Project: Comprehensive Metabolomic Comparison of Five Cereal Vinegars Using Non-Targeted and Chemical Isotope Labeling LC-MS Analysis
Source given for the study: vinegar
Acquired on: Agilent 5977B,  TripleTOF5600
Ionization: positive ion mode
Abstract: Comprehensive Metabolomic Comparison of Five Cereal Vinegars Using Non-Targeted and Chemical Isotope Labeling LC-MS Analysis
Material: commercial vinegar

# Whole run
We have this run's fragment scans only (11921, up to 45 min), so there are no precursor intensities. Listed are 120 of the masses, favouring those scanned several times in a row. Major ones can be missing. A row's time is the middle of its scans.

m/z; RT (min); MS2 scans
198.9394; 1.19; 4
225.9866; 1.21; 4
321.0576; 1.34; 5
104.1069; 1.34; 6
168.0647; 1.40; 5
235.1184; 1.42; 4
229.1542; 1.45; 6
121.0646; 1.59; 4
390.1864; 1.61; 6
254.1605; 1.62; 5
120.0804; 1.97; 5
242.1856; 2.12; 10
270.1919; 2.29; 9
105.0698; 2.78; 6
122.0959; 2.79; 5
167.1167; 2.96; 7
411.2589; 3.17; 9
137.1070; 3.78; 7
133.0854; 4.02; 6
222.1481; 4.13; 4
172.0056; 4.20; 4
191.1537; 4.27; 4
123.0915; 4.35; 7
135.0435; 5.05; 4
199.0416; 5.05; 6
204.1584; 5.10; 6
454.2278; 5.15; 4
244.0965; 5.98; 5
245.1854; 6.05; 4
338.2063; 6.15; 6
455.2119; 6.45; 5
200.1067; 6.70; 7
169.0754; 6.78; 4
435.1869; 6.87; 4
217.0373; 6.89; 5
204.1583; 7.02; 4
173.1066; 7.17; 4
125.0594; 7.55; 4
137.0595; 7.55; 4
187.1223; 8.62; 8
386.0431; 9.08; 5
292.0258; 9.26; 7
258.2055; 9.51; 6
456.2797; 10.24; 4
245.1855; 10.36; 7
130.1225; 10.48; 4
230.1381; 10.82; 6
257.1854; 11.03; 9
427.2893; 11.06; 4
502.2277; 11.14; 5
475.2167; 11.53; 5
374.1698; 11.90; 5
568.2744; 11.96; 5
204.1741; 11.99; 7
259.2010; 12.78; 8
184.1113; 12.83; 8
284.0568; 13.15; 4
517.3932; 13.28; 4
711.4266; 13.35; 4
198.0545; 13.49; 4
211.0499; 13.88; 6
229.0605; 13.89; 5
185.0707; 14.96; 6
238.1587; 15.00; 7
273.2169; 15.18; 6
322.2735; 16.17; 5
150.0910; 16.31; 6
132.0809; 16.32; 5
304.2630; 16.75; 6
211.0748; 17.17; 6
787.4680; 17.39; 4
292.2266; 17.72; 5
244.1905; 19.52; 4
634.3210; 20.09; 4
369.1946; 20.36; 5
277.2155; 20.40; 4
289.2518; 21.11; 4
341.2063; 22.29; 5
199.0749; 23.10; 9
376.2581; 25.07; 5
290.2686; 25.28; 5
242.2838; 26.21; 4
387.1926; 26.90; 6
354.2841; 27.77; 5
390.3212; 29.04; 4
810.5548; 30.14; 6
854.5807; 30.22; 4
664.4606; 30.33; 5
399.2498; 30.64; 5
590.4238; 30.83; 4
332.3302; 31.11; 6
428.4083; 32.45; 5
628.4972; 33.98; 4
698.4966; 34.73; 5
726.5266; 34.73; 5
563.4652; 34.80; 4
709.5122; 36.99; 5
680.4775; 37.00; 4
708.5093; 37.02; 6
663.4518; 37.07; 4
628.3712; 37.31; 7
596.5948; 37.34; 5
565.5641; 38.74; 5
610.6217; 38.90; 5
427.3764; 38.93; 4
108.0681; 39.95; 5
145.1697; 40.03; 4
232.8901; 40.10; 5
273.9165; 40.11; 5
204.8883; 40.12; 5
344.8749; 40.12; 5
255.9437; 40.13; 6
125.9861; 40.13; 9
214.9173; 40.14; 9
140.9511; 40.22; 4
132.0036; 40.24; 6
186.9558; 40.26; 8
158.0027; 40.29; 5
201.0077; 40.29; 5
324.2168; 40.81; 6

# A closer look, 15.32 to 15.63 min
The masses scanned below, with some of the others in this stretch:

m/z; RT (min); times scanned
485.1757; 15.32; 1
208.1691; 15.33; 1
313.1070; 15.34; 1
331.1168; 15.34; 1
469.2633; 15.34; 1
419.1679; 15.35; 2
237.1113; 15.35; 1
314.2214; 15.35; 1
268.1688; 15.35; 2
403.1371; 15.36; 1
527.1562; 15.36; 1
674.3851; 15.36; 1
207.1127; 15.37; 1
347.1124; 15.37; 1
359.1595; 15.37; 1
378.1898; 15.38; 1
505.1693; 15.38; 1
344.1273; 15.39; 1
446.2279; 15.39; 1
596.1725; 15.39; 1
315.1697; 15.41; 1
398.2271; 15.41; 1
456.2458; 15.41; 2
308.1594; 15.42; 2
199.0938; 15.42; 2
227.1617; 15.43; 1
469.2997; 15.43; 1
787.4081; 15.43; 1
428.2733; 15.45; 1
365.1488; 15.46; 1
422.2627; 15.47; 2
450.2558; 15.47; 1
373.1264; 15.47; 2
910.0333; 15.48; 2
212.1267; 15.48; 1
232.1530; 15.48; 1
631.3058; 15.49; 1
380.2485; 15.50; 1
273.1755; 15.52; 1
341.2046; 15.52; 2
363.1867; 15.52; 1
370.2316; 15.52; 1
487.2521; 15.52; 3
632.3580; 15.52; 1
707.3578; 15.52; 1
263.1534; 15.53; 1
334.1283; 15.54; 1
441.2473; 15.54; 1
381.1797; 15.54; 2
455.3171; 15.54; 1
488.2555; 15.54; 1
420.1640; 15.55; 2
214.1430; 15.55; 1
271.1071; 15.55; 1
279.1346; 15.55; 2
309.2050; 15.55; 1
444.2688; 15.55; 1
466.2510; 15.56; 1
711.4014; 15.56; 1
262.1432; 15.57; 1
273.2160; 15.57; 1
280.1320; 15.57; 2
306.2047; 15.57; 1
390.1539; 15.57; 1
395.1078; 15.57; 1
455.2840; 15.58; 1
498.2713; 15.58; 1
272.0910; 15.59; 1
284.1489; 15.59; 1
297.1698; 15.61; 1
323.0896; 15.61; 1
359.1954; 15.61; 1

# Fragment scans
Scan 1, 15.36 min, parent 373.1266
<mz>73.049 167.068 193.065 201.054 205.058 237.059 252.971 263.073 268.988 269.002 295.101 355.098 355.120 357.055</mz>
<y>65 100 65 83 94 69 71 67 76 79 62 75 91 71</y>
C20H21O7+; most likely C20H20O7 as [M+H]+. No structure assigned.

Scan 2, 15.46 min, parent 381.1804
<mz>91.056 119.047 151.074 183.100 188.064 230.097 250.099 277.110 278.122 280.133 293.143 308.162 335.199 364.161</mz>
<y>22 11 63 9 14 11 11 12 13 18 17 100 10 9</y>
Best ion formula, uncertain: C22H25N2O4+. A better scan would help confirm this.

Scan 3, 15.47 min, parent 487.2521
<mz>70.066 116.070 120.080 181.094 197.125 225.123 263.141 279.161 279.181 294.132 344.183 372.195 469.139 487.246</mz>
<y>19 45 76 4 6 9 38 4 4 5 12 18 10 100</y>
By mass alone: 120.080 C8H10N+, 116.070 C5H10NO2+, 70.066 C4H8N+. Possible markers: 120.080 (phenylalanine immonium), 70.066 (proline immonium).

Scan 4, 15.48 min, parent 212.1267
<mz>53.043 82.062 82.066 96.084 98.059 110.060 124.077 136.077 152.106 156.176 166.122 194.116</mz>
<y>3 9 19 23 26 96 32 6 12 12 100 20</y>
Precursor loses H2O to 194.116, CH2O2 to 166.122, C2H4O2 to 152.106.

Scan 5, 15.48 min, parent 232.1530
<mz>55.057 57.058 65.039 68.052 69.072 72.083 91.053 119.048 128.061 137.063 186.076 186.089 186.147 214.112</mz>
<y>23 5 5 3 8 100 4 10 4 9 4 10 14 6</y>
The ion is C11H22NO4+. A better scan would help confirm this. Some main peaks are unassigned, so the spectrum may be mixed.

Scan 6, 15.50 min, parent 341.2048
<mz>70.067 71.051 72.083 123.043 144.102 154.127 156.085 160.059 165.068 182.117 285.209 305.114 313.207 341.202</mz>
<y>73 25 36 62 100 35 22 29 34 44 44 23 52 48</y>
The ion is C17H29N2O5+. A better scan would help confirm this.

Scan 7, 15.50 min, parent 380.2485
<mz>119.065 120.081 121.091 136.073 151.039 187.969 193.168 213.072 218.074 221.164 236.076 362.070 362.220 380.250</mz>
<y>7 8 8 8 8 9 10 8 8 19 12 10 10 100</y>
By mass alone: 120.081 C8H10N+. Possible markers: 120.081 (phenylalanine immonium).

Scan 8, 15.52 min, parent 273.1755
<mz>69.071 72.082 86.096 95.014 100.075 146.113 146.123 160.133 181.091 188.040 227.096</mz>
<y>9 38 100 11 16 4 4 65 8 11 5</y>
By mass alone: 86.096 C5H12N+, 72.082 C4H10N+, 69.071 C5H9+. Possible markers: 86.096 (leucine or isoleucine immonium).

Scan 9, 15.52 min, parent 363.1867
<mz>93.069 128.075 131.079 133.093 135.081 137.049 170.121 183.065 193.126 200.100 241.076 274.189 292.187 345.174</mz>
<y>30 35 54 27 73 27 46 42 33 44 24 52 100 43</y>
By mass alone: 135.081 C9H11O+.

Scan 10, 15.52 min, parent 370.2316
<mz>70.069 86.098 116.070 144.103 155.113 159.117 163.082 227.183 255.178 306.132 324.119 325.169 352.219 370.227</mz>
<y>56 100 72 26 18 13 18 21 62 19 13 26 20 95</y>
By mass alone: 159.117 C12H15+, 144.103 C7H14NO2+, 116.070 C5H10NO2+.

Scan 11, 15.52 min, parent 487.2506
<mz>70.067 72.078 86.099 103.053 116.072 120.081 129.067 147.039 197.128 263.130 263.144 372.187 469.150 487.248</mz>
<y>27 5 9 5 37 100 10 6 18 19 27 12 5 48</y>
C25H35N4O6+; most likely C25H34N4O6 as [M+H]+. No structure assigned. Estimated probability 0.94. Likely class: Polypeptides.
Candidates for C25H34N4O6 [M+H]+, with the chance of each:
0.14 CCC(C)C(NC(=O)C1CCC(=O)N1)C(=O)NC(Cc1ccccc1)C(=O)N1CCCC1C(=O)O (in silico)
0.03 CC(C)CC(NC(=O)C1CCC(=O)N1)C(=O)NC(Cc1ccccc1)C(=O)N1CCCC1C(=O)O (in silico)
0.83 other
Fragment ions:
103.053 C8H7+
116.072 C5H10NO2+
120.081 C8H10N+
129.067 C5H9N2O2+
197.128 C10H17N2O2+
263.144 C19H19O+

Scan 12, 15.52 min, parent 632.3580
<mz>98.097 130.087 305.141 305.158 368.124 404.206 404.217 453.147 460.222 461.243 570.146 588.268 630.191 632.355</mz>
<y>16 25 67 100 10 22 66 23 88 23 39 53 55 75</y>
By mass alone: 130.087 C6H12NO2+, 98.097 C6H12N+.

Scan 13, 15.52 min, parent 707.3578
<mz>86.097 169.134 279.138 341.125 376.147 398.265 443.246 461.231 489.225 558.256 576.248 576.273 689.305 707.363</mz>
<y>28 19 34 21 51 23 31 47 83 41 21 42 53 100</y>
By mass alone: 169.134 C9H17N2O+, 86.097 C5H12N+. Possible markers: 86.097 (leucine or isoleucine immonium).

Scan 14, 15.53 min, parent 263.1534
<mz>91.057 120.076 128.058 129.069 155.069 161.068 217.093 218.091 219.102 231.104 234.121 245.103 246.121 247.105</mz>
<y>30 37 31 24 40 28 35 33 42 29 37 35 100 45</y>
The ion is C18H19N2+. A better scan would help confirm this. Some main peaks are unassigned, so the spectrum may be mixed.

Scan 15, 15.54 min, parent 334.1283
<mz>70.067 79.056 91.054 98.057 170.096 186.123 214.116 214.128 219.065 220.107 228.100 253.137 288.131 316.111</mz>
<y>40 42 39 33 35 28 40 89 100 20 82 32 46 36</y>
By mass alone: 91.054 C7H7+. Possible markers: 91.054 (benzyl or tropylium).

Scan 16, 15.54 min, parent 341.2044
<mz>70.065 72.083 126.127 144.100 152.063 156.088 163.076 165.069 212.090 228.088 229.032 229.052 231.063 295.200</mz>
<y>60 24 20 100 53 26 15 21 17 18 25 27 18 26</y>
Best ion formula, uncertain: C17H29N2O5+. A better scan would help confirm this.

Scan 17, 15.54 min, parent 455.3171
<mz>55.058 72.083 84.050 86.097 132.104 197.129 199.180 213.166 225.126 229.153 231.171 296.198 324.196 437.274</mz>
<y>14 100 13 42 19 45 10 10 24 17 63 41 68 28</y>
By mass alone: 86.097 C5H12N+. Possible markers: 86.097 (leucine or isoleucine immonium).

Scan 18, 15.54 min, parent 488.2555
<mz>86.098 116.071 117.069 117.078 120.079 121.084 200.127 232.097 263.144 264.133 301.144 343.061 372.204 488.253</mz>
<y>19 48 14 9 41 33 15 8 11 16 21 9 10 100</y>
C25H35N4O6+; most likely C25H34N4O6 as [M+H]+. No structure assigned. The selected precursor is its M+1 isotope peak. Estimated probability 0.78.

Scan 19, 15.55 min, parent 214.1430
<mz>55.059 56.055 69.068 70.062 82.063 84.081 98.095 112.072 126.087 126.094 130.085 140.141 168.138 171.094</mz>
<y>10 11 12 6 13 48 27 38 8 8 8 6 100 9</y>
C11H20NO3+; most likely C11H19NO3 as [M+H]+. No structure assigned. Estimated probability 0.95. Likely class: Carboxylic acids and derivatives.
Candidates for C11H19NO3 [M+H]+, with the chance of each:
0.17 4-methyl-2-(2-oxopiperidin-1-yl)pentanoic acid, CC(C)CC(C(=O)O)N1CCCCC1=O
0.03 2-(2-oxopiperidin-1-yl)hexanoic acid, CCCCC(C(=O)O)N1CCCCC1=O
0.80 other
Fragment ions:
84.081 C5H10N+
98.095 C6H12N+
168.138 C10H18NO+ (CH2O2 lost)

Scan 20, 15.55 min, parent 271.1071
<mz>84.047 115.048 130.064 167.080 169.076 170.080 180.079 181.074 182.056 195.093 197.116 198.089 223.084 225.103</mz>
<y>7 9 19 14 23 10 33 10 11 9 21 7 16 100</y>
C15H15N2O3+; most likely C15H14N2O3 as [M+H]+. No structure assigned. Estimated probability 0.85.
Fragment ions:
169.076 C11H9N2+
180.079 C10H12O3+•
225.103 C14H13N2O+ (CH2O2 lost)

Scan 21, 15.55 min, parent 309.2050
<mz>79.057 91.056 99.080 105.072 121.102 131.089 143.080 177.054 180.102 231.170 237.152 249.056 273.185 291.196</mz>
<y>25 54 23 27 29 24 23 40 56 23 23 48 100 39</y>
Best ion formula, uncertain: C18H29O4+. Some main peaks are unassigned, so the spectrum may be mixed.

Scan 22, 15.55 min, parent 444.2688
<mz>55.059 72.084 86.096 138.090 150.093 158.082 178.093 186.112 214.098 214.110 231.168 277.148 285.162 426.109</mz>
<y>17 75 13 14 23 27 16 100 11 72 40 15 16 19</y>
By mass alone: 86.096 C5H12N+.

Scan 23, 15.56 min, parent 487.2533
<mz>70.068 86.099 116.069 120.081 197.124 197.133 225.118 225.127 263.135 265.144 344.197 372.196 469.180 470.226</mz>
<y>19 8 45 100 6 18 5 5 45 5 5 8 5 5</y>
C25H35N4O6+; most likely C25H34N4O6 as [M+H]+. No structure assigned. Estimated probability 0.95. Likely class: Polypeptides.
Candidates for C25H34N4O6 [M+H]+, with the chance of each:
0.14 CCC(C)C(NC(=O)C1CCC(=O)N1)C(=O)NC(Cc1ccccc1)C(=O)N1CCCC1C(=O)O (in silico)
0.03 CC(C)CC(NC(=O)C1CCC(=O)N1)C(=O)NC(Cc1ccccc1)C(=O)N1CCCC1C(=O)O (in silico)
0.83 other
Fragment ions:
120.081 C8H10N+
197.124 C5H17N4O4+
197.133 C15H17+
225.118 C6H17N4O5+
225.127 C16H17O+
263.135 C9H19N4O5+
344.197 C19H26N3O3+
470.226 C25H32N3O6+ (NH3 lost)

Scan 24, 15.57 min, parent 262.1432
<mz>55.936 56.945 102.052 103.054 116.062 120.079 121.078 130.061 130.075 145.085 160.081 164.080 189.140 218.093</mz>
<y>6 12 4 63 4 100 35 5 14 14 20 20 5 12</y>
The ion is C15H20NO3+. Estimated probability 0.96.
Fragment ions:
103.054 C8H7+
145.085 C7H13O3+
218.093 C13H14O3+•

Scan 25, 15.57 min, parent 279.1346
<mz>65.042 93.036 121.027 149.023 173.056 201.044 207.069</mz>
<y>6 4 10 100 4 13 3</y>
Best ion formula, uncertain: C14H19N2O4+. Estimated probability 0.61.
Fragment ions:
149.023 C8H5O3+

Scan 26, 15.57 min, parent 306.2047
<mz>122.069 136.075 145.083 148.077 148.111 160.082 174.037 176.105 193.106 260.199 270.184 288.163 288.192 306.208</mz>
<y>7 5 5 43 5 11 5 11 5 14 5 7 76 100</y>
C18H28NO3+; most likely C18H27NO3 as [M+H]+. No structure assigned.

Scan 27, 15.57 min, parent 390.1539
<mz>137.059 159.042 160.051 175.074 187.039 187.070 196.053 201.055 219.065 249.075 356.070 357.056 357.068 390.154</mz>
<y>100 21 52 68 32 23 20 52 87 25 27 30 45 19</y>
The ion is C20H24NO7+. Estimated probability 0.98.
Fragment ions:
137.059 C8H9O2+
175.074 C11H11O2+
187.039 C11H7O3+
196.053 C13H8O2+•
201.055 C12H9O3+
219.065 C12H11O4+
249.075 C13H13O5+
390.154 precursor

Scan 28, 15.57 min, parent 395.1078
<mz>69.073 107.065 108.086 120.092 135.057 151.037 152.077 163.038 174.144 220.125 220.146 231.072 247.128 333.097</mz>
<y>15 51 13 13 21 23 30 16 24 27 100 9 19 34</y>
The ion is C20H20NaO7+. Another ion of the same compound would help confirm this.

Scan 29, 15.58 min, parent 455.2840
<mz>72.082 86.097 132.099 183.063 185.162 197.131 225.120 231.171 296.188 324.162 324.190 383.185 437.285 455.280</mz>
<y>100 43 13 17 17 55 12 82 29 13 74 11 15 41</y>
C22H39N4O6+; most likely C22H38N4O6 as [M+H]+. No structure assigned. Estimated probability 0.85.
Fragment ions:
72.082 C4H10N+
86.097 C5H12N+
183.063 C7H9N3O3+•
225.120 C6H17N4O5+
231.171 C11H23N2O3+
296.188 C19H24N2O+•
324.190 C16H26N3O4+

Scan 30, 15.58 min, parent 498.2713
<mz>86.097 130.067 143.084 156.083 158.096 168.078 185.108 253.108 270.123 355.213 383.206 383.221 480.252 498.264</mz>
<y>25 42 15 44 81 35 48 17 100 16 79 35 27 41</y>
C26H36N5O5+; most likely C26H35N5O5 as [M+H]+. No structure assigned. Estimated probability 0.92. Likely class: Polypeptides.
Fragment ions:
86.097 C5H12N+
158.096 C11H12N+
185.108 C12H13N2+
270.123 C15H16N3O2+
355.213 C20H27N4O2+
383.206 C21H27N4O3+

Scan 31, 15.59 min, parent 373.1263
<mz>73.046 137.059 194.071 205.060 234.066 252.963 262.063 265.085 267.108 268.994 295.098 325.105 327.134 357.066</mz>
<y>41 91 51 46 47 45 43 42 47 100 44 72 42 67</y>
Best ion formula, uncertain: C20H21O7+. Some main peaks are unassigned, so the spectrum may be mixed.

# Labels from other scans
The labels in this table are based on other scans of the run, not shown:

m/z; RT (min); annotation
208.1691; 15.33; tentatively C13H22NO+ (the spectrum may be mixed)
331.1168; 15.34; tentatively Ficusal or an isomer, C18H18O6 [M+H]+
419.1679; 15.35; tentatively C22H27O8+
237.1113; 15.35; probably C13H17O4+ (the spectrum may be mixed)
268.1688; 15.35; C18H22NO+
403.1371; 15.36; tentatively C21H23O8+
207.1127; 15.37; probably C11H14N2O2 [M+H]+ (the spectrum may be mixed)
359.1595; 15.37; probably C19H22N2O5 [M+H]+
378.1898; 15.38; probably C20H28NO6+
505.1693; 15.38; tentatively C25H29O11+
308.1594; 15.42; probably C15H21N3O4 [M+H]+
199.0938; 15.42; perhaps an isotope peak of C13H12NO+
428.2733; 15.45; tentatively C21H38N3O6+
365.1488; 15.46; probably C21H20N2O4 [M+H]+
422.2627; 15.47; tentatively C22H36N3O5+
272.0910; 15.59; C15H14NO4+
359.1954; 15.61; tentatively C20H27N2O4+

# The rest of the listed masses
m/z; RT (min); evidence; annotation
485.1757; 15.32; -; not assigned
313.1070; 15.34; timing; probably [M+H-H2O]+ of the molecule that gives 331.1168 (tentatively Ficusal or an isomer)
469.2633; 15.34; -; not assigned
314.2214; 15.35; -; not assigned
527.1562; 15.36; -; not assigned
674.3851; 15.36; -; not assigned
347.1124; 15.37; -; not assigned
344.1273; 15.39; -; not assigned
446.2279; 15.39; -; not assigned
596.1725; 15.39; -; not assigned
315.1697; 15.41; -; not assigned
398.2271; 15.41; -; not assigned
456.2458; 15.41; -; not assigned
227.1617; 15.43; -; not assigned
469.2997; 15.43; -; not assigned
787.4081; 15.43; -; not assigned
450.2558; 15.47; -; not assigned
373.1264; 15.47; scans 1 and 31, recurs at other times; probably C20H20O7 [M+H]+ (perhaps background, or a peak's tail)
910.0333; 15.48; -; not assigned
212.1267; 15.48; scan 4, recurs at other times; not assigned (perhaps background, or a peak's tail)
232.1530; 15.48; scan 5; probably C11H22NO4+ (the spectrum may be mixed)
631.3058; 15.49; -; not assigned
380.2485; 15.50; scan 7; not assigned
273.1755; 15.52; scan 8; not assigned
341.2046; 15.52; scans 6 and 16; probably C17H29N2O5+
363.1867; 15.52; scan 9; not assigned
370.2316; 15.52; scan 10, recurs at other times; not assigned (perhaps background, or a peak's tail)
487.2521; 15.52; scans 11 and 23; probably C25H34N4O6 [M+H]+
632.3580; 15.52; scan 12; not assigned
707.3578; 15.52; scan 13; not assigned
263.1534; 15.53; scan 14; probably C18H19N2+ (the spectrum may be mixed)
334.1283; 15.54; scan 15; not assigned
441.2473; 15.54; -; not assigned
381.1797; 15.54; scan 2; tentatively C22H25N2O4+
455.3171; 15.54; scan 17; not assigned
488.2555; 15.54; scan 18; perhaps an isotope peak of C25H35N4O6+
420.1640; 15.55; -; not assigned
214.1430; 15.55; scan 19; probably C11H19NO3 [M+H]+
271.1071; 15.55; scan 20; probably C15H14N2O3 [M+H]+
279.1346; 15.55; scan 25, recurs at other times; tentatively C14H19N2O4+ (perhaps background, or a peak's tail)
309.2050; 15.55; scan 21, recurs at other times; tentatively C18H29O4+ (the spectrum may be mixed) (perhaps background, or a peak's tail)
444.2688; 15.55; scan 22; not assigned
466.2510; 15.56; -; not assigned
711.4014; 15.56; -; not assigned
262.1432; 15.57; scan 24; C15H20NO3+
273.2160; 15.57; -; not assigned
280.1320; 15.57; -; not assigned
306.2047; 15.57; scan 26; probably C18H27NO3 [M+H]+
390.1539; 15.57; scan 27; C20H24NO7+
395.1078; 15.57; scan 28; probably C20H20NaO7+
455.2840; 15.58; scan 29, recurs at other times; probably C22H38N4O6 [M+H]+ (perhaps background, or a peak's tail)
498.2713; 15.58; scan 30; probably C26H35N5O5 [M+H]+
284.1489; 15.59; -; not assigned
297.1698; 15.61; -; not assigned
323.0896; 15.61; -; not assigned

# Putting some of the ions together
- At 15.34 min, 2 masses probably come from one molecule, tentatively Ficusal or an isomer (C18H18O6): 331.1168 [M+H]+ and 313.1070 [M+H-H2O]+.